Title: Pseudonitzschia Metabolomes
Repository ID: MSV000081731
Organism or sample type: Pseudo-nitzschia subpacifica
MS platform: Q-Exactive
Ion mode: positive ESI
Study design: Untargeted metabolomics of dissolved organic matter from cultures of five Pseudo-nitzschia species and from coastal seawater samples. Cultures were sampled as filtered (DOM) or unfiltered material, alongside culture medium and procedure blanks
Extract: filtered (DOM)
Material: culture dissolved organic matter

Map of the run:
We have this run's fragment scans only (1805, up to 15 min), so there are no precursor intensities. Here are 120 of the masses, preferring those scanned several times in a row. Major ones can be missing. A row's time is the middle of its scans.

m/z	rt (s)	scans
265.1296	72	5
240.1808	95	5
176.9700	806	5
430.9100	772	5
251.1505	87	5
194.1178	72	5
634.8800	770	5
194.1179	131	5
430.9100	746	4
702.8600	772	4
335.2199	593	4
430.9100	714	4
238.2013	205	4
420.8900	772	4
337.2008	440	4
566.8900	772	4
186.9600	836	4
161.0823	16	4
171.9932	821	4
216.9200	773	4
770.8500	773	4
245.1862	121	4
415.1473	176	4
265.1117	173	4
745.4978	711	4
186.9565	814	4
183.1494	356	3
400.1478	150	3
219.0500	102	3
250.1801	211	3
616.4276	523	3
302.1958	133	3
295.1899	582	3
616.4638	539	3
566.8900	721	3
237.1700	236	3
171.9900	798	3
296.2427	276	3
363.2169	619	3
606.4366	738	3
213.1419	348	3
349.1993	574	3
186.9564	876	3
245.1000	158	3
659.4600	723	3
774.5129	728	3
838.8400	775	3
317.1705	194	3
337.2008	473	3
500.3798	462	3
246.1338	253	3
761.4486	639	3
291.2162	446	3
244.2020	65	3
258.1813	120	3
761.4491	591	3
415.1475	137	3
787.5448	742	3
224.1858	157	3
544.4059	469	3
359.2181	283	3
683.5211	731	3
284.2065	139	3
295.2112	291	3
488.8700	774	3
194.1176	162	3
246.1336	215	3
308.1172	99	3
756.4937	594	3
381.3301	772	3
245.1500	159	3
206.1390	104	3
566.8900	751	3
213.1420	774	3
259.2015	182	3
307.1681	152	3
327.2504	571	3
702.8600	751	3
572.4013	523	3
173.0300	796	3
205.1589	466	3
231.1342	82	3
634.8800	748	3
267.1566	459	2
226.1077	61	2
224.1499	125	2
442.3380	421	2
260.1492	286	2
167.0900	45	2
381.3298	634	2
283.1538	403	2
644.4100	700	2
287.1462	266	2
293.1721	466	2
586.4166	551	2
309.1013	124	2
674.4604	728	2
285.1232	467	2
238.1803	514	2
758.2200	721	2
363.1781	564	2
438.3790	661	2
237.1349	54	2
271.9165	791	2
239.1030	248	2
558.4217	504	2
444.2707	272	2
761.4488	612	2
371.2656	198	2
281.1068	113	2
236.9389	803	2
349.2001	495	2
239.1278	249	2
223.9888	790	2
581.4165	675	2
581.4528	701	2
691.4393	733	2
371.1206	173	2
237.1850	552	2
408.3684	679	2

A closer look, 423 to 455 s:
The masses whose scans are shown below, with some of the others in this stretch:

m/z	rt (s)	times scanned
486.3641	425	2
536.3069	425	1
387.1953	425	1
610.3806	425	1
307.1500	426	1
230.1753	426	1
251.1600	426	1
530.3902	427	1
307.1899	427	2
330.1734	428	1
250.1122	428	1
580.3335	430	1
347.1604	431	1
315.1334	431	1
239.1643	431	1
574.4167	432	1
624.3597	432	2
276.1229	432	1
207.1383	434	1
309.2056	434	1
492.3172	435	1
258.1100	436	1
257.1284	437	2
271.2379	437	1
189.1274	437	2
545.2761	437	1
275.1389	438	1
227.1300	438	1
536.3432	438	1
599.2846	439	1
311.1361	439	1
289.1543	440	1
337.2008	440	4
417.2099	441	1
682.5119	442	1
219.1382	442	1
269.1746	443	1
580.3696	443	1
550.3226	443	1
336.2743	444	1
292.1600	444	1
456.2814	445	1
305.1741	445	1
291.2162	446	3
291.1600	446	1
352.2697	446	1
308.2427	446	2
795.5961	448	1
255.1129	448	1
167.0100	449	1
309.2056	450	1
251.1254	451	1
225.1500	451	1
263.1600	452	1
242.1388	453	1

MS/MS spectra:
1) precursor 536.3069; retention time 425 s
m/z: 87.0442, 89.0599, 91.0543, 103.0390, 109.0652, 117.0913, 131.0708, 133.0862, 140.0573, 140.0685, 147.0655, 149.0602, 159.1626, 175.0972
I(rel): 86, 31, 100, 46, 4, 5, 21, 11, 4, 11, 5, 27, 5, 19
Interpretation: Ion C25H46NO11+, likely [M+NH4]+ of C25H42O11; structure open. Confidence 0.89. Likely class: Benzene and substituted derivatives.
Peak formulas, by exact mass: 175.0972 C8H15O4+; 149.0602 C9H9O2+; 147.0655 C6H11O4+; 133.0862 C6H13O3+; 131.0708 C6H11O3+; 117.0913 C6H13O2+; 109.0652 C7H9O+; 103.0390 C4H7O3+; 91.0543 C7H7+; 89.0599 C4H9O2+; 87.0442 C4H7O2+
Chance of each structure for C25H42O11 [M+NH4]+: O=C(COCCOCCOCCOCCOCCOCCOCCOCCO)OCc1ccccc1 (in silico) (0.19); O=C(O)COCCOCCOCCOCCOCCOCCOCCOCCOCc1ccccc1 (0.04); none of these (0.77)

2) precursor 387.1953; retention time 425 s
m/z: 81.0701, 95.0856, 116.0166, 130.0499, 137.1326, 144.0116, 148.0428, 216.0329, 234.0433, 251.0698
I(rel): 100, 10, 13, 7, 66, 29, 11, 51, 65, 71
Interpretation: Ion C18H31N2O5S+, likely [M+H]+ of C18H30N2O5S; structure open. Confidence 0.93.
Peak formulas, by exact mass: 251.0698 C8H15N2O5S+; 234.0433 C8H12NO5S+; 216.0329 C8H10NO4S+; 148.0428 C5H10NO2S+; 144.0116 C5H6NO2S+; 137.1326 C10H17+; 130.0499 C5H8NO3+; 116.0166 C4H6NOS+; 95.0856 C7H11+; 81.0701 C6H9+

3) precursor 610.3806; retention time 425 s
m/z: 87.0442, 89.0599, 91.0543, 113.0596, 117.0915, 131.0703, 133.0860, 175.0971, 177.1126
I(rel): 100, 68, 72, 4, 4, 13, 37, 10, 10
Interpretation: [M+NH4]+ of C29H52O12, probably OCCOCCOCCOCCOCCOCCOCCOCCOCCOCCOCCOCc1ccccc1. Confidence 0.73. Likely class: Benzene and substituted derivatives.
Peak formulas, by exact mass: 177.1126 C8H17O4+ from *CCOCCOCCOCCO; 175.0971 C8H15O4+; 133.0860 C6H13O3+ from *CCOCCOCCO; 131.0703 C6H11O3+; 117.0915 C6H13O2+; 113.0596 C6H9O2+; 91.0543 C7H7+ benzyl/tropylium; 89.0599 C4H9O2+ from *CCOCCO; 87.0442 C4H7O2+
Chance of each structure for C29H52O12 [M+NH4]+: OCCOCCOCCOCCOCCOCCOCCOCCOCCOCCOCCOCc1ccccc1 (0.73); none of these (0.27)

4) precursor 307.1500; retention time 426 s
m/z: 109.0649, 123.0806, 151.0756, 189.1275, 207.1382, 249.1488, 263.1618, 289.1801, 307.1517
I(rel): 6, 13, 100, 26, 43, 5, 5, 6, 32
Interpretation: Fragments with one fitting formula: 151.0756 C9H11O2+, 123.0806 C8H11O+, 109.0649 C7H9O+.

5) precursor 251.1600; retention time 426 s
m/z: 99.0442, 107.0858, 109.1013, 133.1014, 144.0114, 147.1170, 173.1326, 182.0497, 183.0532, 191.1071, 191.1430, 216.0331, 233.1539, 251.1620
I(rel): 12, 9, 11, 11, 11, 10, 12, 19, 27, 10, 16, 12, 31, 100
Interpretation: Fragments with one fitting formula: 109.1013 C8H13+, 99.0442 C5H7O2+.

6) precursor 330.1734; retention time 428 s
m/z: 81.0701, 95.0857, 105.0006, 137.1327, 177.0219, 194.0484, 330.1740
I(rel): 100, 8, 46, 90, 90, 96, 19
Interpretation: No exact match. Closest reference: a known compound, C=CCSCC(NCC=C(C)CCC=C(C)C)C(=O)O ([M+H]+ 298.1835), shifted by +31.9898 (+O2). Likely C16H27NO4S, observed as [M+H]+. Reads as two more oxygens. Treat the relationship as a lead only.
Peak formulas, by exact mass: 330.1740 C16H28NO4S+ precursor; 194.0484 C6H12NO4S+; 177.0219 C6H9O4S+; 137.1327 C10H17+; 105.0006 C3H5O2S+; 95.0857 C7H11+; 81.0701 C6H9+

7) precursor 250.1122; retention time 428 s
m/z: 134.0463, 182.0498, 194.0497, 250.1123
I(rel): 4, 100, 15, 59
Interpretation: Tentatively N-(3-methylbut-2-enyl)-2-methylsulfanyl-7H-purin-6-amine, CSc1nc(NCC=C(C)C)c2[nH]cnc2n1 (C11H15N5S, [M+H]+). Confidence 0.61.
Peak formulas, by exact mass: 250.1123 C11H16N5S+ precursor; 194.0497 C7H8N5S+ (C4H8 lost); 182.0498 C6H8N5S+ (C5H8 lost); 134.0463 C5H4N5+
Chance of each structure for C11H15N5S [M+H]+: N-(3-methylbut-2-enyl)-2-methylsulfanyl-7H-purin-6-amine, CSc1nc(NCC=C(C)C)c2[nH]cnc2n1 (0.61); none of these (0.39)

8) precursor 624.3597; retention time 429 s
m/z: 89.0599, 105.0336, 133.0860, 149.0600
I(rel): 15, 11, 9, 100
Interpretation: Ion C29H54NO13+, likely [M+NH4]+ of C29H50O13; structure open. Confidence 0.99.
Peak formulas, by exact mass: 149.0600 C9H9O2+; 133.0860 C6H13O3+; 105.0336 C7H5O+; 89.0599 C4H9O2+
Chance of each structure for C29H50O13 [M+NH4]+: O=C(OCCOCCOCCOCCOCCOCCOCCOCCOCCOCCOCCO)c1ccccc1 (in silico) (0.21); none of these (0.79)

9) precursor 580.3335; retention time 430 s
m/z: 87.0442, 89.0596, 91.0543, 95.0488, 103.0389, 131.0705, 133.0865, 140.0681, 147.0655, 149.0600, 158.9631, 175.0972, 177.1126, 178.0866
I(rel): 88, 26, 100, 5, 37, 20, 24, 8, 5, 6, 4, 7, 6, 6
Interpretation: Ion C27H50NO12+, likely [M+NH4]+ of C27H46O12; structure open. Confidence 0.98.
Peak formulas, by exact mass: 178.0866 C10H12NO2+; 177.1126 C8H17O4+; 175.0972 C8H15O4+; 149.0600 C9H9O2+; 147.0655 C6H11O4+; 133.0865 C6H13O3+; 131.0705 C6H11O3+; 103.0389 C4H7O3+; 95.0488 C6H7O+; 91.0543 C7H7+; 89.0596 C4H9O2+; 87.0442 C4H7O2+
Chance of each structure for C27H46O12 [M+NH4]+: O=C(O)COCCOCCOCCOCCOCCOCCOCCOCCOCCOCc1ccccc1 (0.48); O=C(COCCOCCOCCOCCOCCOCCOCCOCCOCCO)OCc1ccccc1 (in silico) (0.05); none of these (0.47)

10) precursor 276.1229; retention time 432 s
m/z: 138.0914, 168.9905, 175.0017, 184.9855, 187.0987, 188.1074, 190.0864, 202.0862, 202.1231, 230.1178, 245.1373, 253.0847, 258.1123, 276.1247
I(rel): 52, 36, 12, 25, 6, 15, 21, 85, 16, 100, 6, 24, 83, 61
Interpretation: Ion C15H18NO4+, likely [M+H]+ of C15H17NO4; structure open. Confidence 0.83.
Peak formulas, by exact mass: 276.1247 C15H18NO4+ precursor; 258.1123 C15H16NO3+ (H2O lost); 230.1178 C14H16NO2+ (CH2O2 lost); 202.1231 C13H16NO+ (C2H2O3 lost); 202.0862 C12H12NO2+ (C3H6O2 lost); 190.0864 C11H12NO2+ (C4H6O2 lost); 188.1074 C12H14NO+ (C3H4O3 lost); 138.0914 C8H12NO+

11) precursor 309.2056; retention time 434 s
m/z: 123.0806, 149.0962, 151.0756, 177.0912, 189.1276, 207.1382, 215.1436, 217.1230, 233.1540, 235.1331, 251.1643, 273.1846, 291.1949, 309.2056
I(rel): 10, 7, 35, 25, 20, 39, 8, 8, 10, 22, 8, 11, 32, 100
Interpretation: Ion formula C18H29O4+; adduct and structure open. A better scan would help confirm this. Confidence 0.94.
Peak formulas, by exact mass: 309.2056 C18H29O4+ precursor; 291.1949 C18H27O3+ (H2O lost); 273.1846 C18H25O2+ (2 H2O lost); 251.1643 C15H23O3+ (C3H6O lost); 235.1331 C14H19O3+ (C4H10O lost); 233.1540 C15H21O2+ (C3H8O2 lost); 215.1436 C15H19O+; 207.1382 C13H19O2+; 189.1276 C13H17O+; 177.0912 C11H13O2+; 151.0756 C9H11O2+; 149.0962 C10H13O+; 123.0806 C8H11O+

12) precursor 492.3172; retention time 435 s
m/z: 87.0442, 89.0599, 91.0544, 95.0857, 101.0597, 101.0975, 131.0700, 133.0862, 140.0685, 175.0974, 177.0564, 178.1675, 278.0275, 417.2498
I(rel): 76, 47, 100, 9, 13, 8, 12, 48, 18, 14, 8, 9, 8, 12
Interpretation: Tentative formulas, best first: C24H46NO9+, score 0.69. Under C24H46NO9+: assigned ions: 417.2498 C21H37O8+, 175.0974 C8H15O4+, 133.0862 C6H13O3+, 131.0700 C6H11O3+, 101.0597 C5H9O2+, 95.0857 C7H11+, 91.0544 C7H7+, 89.0599 C4H9O2+, 87.0442 C4H7O2+.

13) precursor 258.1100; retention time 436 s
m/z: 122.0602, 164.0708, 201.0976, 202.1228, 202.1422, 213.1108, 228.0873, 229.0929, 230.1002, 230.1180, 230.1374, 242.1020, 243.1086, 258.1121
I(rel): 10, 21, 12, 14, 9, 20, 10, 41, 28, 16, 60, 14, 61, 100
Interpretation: Fragments with one fitting formula: 122.0602 C7H8NO+.

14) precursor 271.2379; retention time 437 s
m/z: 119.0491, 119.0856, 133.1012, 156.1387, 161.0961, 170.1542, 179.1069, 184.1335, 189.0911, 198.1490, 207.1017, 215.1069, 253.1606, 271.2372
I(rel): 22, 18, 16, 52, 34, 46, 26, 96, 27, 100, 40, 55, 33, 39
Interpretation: Ion C15H31N2O2+, likely [M+H]+ of C15H30N2O2; structure open. A better scan would help confirm this. Confidence 0.91.
Peak formulas, by exact mass: 271.2372 C15H31N2O2+ precursor; 198.1490 C11H20NO2+ (C4H11N lost); 184.1335 C10H18NO2+ (C5H13N lost); 170.1542 C10H20NO+; 156.1387 C9H18NO+; 133.1012 C10H13+; 119.0856 C9H11+; 119.0491 C8H7O+
Chance of each structure for C15H30N2O2 [M+H]+: CCCCCNC(=O)CCCCC(=O)NCCCC (in silico) (0.13); none of these (0.87)

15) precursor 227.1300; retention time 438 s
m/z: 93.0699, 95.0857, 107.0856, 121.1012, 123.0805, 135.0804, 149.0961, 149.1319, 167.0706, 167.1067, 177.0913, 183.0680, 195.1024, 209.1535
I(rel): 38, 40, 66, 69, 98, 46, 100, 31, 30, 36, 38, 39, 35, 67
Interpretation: Fragments with one fitting formula: 167.0706 C9H11O3+, 149.0961 C10H13O+, 121.1012 C9H13+, 107.0856 C8H11+, 95.0857 C7H11+, 93.0699 C7H9+.

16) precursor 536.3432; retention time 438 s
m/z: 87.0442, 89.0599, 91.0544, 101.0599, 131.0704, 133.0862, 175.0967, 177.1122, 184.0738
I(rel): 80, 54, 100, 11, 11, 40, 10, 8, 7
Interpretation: Ion C26H50NO10+, likely [M+NH4]+ of C26H46O10; structure open. Confidence 0.95.
Peak formulas, by exact mass: 177.1122 C8H17O4+; 175.0967 C8H15O4+; 133.0862 C6H13O3+; 131.0704 C6H11O3+; 101.0599 C5H9O2+; 91.0544 C7H7+; 89.0599 C4H9O2+; 87.0442 C4H7O2+
Chance of each structure for C26H46O10 [M+NH4]+: OCCOCCOCCOCCOCCOCCOCCOCCOCCCOCc1ccccc1 (0.21); OCCOCCOCCOCCOCCOCCOCCOCCOCCOCCc1ccccc1 (0.05); COCCOCCOCCOCCOCCOCCOCCOCCOCCOCc1ccccc1 (0.03); none of these (0.71)

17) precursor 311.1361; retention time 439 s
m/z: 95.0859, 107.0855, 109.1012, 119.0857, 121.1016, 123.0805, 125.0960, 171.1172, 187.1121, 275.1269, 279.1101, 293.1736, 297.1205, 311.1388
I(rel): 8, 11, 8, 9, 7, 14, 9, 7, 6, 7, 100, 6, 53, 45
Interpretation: Ion C16H20N2NaO3+, likely [M+Na]+ of C16H20N2O3; structure open. This ion alone may not settle the call. Confidence 0.82.
Peak formulas, by exact mass: 311.1388 C16H20N2NaO3+ precursor; 297.1205 C15H18N2NaO3+ (CH2 lost); 279.1101 C15H16N2NaO2+ (CH4O lost); 187.1121 C13H15O+; 171.1172 C13H15+; 125.0960 C8H13O+; 123.0805 C8H11O+; 121.1016 C9H13+; 119.0857 C9H11+; 109.1012 C8H13+; 107.0855 C8H11+; 95.0859 C7H11+

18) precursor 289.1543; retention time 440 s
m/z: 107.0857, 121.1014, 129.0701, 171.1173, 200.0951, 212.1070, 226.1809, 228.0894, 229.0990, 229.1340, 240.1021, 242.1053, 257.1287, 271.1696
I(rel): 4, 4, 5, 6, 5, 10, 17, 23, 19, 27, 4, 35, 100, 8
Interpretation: Appears at about the same time as scan 17, and together they fit one molecule, C16H20N2O3, as [M+Na]+ there and [M+H]+ here. That would make the ion C16H21N2O3+.
Peak formulas, by exact mass: 257.1287 C15H17N2O2+ (CH4O lost); 242.1053 C14H14N2O2+•; 240.1021 C15H14NO2+; 229.1340 C14H17N2O+ (C2H4O2 lost); 228.0894 C13H12N2O2+•; 212.1070 C14H14NO+ (C2H7NO2 lost); 171.1173 C13H15+; 129.0701 C10H9+; 121.1014 C9H13+; 107.0857 C8H11+

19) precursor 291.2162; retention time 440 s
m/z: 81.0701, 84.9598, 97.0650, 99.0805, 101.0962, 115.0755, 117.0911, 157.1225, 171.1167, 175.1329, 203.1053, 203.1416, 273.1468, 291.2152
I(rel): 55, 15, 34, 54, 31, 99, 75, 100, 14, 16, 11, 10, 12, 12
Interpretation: Ion C15H31O5+, likely [M+H]+ of C15H30O5; structure open. Confidence 0.82.
Peak formulas, by exact mass: 291.2152 C15H31O5+ precursor; 175.1329 C9H19O3+; 157.1225 C9H17O2+; 117.0911 C6H13O2+; 115.0755 C6H11O2+; 101.0962 C6H13O+; 99.0805 C6H11O+; 97.0650 C6H9O+; 81.0701 C6H9+

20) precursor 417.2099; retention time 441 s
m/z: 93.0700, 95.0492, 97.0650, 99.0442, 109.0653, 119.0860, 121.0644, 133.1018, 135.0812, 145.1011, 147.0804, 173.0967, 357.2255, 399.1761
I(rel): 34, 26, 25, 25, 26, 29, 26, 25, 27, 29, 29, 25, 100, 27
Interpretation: Fragments with one fitting formula: 145.1011 C11H13+, 135.0812 C9H11O+, 133.1018 C10H13+, 119.0860 C9H11+, 109.0653 C7H9O+, 99.0442 C5H7O2+, 97.0650 C6H9O+, 95.0492 C6H7O+, 93.0700 C7H9+. Tentative formulas, best first: C24H33O4S+, score 0.47.

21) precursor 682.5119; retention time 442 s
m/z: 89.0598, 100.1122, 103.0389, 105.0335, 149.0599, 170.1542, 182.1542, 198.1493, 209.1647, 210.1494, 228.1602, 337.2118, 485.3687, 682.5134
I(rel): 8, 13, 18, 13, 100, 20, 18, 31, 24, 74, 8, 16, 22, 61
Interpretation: Fragments with one fitting formula: 170.1542 C10H20NO+, 103.0389 C4H7O3+, 100.1122 C6H14N+, 89.0598 C4H9O2+.

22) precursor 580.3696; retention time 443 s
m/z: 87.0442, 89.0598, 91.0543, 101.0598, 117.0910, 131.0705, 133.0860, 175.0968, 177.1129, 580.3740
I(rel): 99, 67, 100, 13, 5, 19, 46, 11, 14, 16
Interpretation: [M+NH4]+ of C28H50O11; a weak lead is OCCOCCOCCCOCCOCCOCCOCCOCCOCCOCCOCc1ccccc1 or something close to it. Confidence 0.50.
Peak formulas, by exact mass: 580.3740 C28H54NO11+ precursor; 177.1129 C8H17O4+; 175.0968 C8H15O4+; 133.0860 C6H13O3+; 131.0705 C6H11O3+; 117.0910 C6H13O2+; 101.0598 C5H9O2+; 91.0543 C7H7+; 89.0598 C4H9O2+; 87.0442 C4H7O2+

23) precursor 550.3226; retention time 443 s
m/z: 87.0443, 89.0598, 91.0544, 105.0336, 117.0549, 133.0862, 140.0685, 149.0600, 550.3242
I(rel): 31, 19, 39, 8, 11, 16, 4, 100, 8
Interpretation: Ion C26H48NO11+, likely [M+NH4]+ of C26H44O11; structure open. A better scan would help confirm this. Confidence 0.90.
Peak formulas, by exact mass: 550.3242 C26H48NO11+ precursor; 149.0600 C9H9O2+; 133.0862 C6H13O3+; 117.0549 C5H9O3+; 105.0336 C7H5O+; 91.0544 C7H7+; 89.0598 C4H9O2+; 87.0443 C4H7O2+
Chance of each structure for C26H44O11 [M+NH4]+: COC(=O)COCCOCCOCCOCCOCCOCCOCCOCCOCc1ccccc1 (0.19); O=C(O)CCOCCOCCOCCOCCOCCOCCOCCOCCOCc1ccccc1 (0.14); O=C(CCOCCOCCOCCOCCOCCOCCOCCOCCO)OCc1ccccc1 (0.05); none of these (0.62)

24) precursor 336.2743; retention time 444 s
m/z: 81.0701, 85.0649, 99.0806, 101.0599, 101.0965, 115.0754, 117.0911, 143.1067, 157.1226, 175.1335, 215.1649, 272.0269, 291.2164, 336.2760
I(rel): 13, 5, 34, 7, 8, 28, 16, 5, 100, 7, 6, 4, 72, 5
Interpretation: Ion C17H38NO5+, likely [M+NH4]+ of C17H34O5; structure open. Confidence 0.83.
Peak formulas, by exact mass: 336.2760 C17H38NO5+ precursor; 291.2164 C15H31O5+ (C2H7N lost); 175.1335 C9H19O3+; 157.1226 C9H17O2+; 143.1067 C8H15O2+; 117.0911 C6H13O2+; 115.0754 C6H11O2+; 101.0965 C6H13O+; 101.0599 C5H9O2+; 99.0806 C6H11O+; 85.0649 C5H9O+; 81.0701 C6H9+

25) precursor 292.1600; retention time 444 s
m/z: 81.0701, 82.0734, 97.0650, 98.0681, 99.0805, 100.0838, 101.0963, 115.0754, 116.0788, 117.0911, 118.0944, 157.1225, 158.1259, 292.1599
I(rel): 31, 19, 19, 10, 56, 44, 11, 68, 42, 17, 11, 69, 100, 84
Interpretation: Fragments with one fitting formula: 81.0701 C6H9+.

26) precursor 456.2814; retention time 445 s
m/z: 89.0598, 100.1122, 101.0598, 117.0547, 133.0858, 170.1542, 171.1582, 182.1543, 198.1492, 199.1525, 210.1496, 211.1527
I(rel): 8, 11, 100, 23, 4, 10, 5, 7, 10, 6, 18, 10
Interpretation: Fragments with one fitting formula: 170.1542 C10H20NO+, 117.0547 C5H9O3+, 101.0598 C5H9O2+, 100.1122 C6H14N+, 89.0598 C4H9O2+. Tentative formulas, best first: C20H42NO10+, score 0.28.

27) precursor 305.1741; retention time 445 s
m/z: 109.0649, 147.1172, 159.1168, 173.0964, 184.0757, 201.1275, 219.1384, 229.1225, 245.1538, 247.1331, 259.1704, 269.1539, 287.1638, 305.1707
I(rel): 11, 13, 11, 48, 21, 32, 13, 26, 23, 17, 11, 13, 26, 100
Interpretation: Precursor loses H2O to 287.1638, 2 H2O to 269.1539, C2H4O2 to 245.1538, C6H10O4 to 159.1168. Tentative formulas, best first: C18H25O4+, score 0.88. Under C18H25O4+: fragments: 287.1638 C18H23O3+, 269.1539 C18H21O2+, 259.1704 C17H23O2+, 247.1331 C15H19O3+, 245.1538 C16H21O2+, 229.1225 C15H17O2+, 219.1384 C14H19O2+, 201.1275 C14H17O+, 173.0964 C12H13O+, 159.1168 C12H15+, 147.1172 C11H15+, 109.0649 C7H9O+. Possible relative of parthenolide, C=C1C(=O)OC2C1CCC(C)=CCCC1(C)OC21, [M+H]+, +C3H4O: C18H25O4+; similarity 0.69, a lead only.

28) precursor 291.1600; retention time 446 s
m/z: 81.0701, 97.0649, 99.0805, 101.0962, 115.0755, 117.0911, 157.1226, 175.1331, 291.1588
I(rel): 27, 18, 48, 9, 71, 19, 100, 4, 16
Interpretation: Tentative formulas, best first: C17H23O4+, score 0.53. Top candidate: [M+H]+ of C17H22O4. Under C17H23O4+: assigned ions: 175.1331 C9H19O3+, 157.1226 C9H17O2+, 117.0911 C6H13O2+, 115.0755 C6H11O2+, 101.0962 C6H13O+, 99.0805 C6H11O+, 97.0649 C6H9O+, 81.0701 C6H9+.

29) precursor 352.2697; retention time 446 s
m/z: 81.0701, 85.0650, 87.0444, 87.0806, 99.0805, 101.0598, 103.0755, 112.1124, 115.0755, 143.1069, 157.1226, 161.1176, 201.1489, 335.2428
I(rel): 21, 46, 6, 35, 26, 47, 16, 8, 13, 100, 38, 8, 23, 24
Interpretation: Ion formula C17H38NO6+; adduct and structure open. Confidence 0.99. Likely class: Organooxygen compounds.
Peak formulas, by exact mass: 335.2428 C17H35O6+ (NH3 lost); 161.1176 C8H17O3+; 157.1226 C9H17O2+; 143.1069 C8H15O2+; 115.0755 C6H11O2+; 103.0755 C5H11O2+; 101.0598 C5H9O2+; 99.0805 C6H11O+; 87.0806 C5H11O+; 87.0444 C4H7O2+; 85.0650 C5H9O+; 81.0701 C6H9+

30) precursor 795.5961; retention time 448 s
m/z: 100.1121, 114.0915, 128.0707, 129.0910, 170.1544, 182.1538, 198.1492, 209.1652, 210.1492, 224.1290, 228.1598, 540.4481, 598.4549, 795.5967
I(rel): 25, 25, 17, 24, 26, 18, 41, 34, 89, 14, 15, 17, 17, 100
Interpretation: Fragments with one fitting formula: 170.1544 C10H20NO+, 129.0910 C7H13O2+, 128.0707 C6H10NO2+, 114.0915 C6H12NO+, 100.1121 C6H14N+.

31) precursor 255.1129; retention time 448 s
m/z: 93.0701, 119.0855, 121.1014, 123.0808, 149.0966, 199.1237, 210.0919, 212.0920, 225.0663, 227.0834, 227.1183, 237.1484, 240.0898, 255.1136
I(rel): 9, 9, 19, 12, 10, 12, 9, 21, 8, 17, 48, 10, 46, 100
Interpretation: Ion C15H15N2O2+, likely [M+H]+ of C15H14N2O2; structure open. Confidence 0.84.
Peak formulas, by exact mass: 255.1136 C15H15N2O2+ precursor; 240.0898 C14H12N2O2+•; 227.1183 C14H15N2O+ (CO lost); 225.0663 C13H9N2O2+ (C2H6 lost); 210.0919 C14H12NO+ (CH3NO lost); 199.1237 C13H15N2+ (C2O2 lost); 123.0808 C8H11O+; 119.0855 C9H11+; 93.0701 C7H9+

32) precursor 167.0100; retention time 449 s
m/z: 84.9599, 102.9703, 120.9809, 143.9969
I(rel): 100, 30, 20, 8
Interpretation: Likely calcium adduct ion: CaC3H8N2O2Na+. Confidence 0.86.

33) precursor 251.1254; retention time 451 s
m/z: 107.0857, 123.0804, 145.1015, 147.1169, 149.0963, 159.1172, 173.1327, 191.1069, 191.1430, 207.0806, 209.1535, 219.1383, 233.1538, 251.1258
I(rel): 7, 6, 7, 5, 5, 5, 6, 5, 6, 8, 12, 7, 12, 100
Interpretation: Ion formula C12H20NaO4+; adduct and structure open. This ion alone may not settle the call. Confidence 0.91.
Peak formulas, by exact mass: 251.1258 C12H20NaO4+ precursor; 191.1069 C12H15O2+; 159.1172 C12H15+; 149.0963 C10H13O+; 147.1169 C11H15+; 145.1015 C11H13+; 123.0804 C8H11O+; 107.0857 C8H11+

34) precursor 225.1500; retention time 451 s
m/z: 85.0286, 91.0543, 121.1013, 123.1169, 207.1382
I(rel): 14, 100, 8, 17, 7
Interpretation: Fragments with one fitting formula: 123.1169 C9H15+, 121.1013 C9H13+, 91.0543 C7H7+, 85.0286 C4H5O2+. Often a marker: 91.0543 (benzyl or tropylium); isomers are possible.

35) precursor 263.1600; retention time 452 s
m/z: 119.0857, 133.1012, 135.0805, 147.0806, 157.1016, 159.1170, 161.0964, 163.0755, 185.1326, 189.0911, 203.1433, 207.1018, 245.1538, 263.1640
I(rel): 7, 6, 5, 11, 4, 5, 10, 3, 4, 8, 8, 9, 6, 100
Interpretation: Fragments with one fitting formula: 157.1016 C12H13+.

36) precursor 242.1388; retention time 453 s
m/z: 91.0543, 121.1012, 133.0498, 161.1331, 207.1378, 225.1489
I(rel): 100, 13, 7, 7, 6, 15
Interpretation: Ion C12H20NO4+, likely [M+NH4]+ of C12H16O4; structure open. Confidence 0.91. Likely class: Benzene and substituted derivatives.
Peak formulas, by exact mass: 133.0498 C5H9O4+; 121.1012 C9H13+; 91.0543 C7H7+

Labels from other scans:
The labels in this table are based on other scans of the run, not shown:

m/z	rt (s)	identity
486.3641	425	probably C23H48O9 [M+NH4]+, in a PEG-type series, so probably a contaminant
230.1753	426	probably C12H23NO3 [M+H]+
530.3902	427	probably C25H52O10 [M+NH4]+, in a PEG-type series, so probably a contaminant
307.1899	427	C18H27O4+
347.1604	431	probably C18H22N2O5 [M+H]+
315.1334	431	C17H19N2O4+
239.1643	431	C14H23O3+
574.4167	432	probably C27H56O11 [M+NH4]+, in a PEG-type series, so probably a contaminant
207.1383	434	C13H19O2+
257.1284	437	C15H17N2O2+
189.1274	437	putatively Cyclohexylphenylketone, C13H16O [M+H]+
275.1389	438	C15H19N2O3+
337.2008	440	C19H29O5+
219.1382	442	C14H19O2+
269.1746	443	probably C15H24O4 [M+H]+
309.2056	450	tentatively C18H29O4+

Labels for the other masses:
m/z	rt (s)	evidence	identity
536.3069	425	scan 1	probably C25H42O11 [M+NH4]+, in a PEG-type series, so probably a contaminant
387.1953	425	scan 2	probably C18H30N2O5S [M+H]+
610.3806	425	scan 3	likely OCCOCCOCCOCCOCCOCCOCCOCCOCCOCCOCCOCc1ccccc1, C29H52O12 [M+NH4]+, usually a lab contaminant
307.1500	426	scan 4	unknown
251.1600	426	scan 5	unknown
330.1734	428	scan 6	probably C16H27NO4S [M+H]+
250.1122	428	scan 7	tentatively N-(3-methylbut-2-enyl)-2-methylsulfanyl-7H-purin-6-amine, C11H15N5S [M+H]+
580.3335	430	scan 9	probably C27H46O12 [M+NH4]+, in a PEG-type series, so probably a contaminant
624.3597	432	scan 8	probably C29H50O13 [M+NH4]+, in a PEG-type series, so probably a contaminant
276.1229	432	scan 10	probably C15H17NO4 [M+H]+
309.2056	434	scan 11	probably C18H29O4+
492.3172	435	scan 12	unknown
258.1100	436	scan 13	unknown
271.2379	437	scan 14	probably C15H30N2O2 [M+H]+
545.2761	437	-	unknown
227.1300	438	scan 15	unknown
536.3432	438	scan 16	probably C26H46O10 [M+NH4]+
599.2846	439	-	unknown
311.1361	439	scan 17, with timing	probably [M+Na]+ of the molecule that gives 289.1543 (C16H20N2O3)
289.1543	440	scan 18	probably C16H20N2O3 [M+H]+
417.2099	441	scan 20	unknown
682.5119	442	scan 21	unknown
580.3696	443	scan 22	tentatively OCCOCCOCCCOCCOCCOCCOCCOCCOCCOCCOCc1ccccc1 or an isomer, C28H50O11 [M+NH4]+, usually a lab contaminant
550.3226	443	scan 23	probably C26H44O11 [M+NH4]+, in a PEG-type series, so probably a contaminant
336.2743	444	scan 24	probably C17H34O5 [M+NH4]+
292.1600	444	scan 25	unknown
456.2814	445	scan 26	unknown
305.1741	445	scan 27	unknown
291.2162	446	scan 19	probably C15H30O5 [M+H]+
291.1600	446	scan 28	unknown
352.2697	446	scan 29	C17H38NO6+
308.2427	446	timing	probably [M+NH4]+ of the molecule that gives 291.2162 (C15H30O5)
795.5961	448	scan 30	unknown
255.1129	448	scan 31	probably C15H14N2O2 [M+H]+
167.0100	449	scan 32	probably a calcium adduct ion
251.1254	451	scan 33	probably C12H20NaO4+
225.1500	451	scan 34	unknown
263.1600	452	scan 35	unknown
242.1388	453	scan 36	probably C12H16O4 [M+NH4]+, in a PEG-type series, so probably a contaminant

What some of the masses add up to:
- At 440 s, 2 masses probably come from one molecule, C16H20N2O3: 289.1543 [M+H]+ and 311.1361 [M+Na]+.
- At 446 s, 2 masses probably come from one molecule, C15H30O5: 291.2162 [M+H]+ and 308.2427 [M+NH4]+.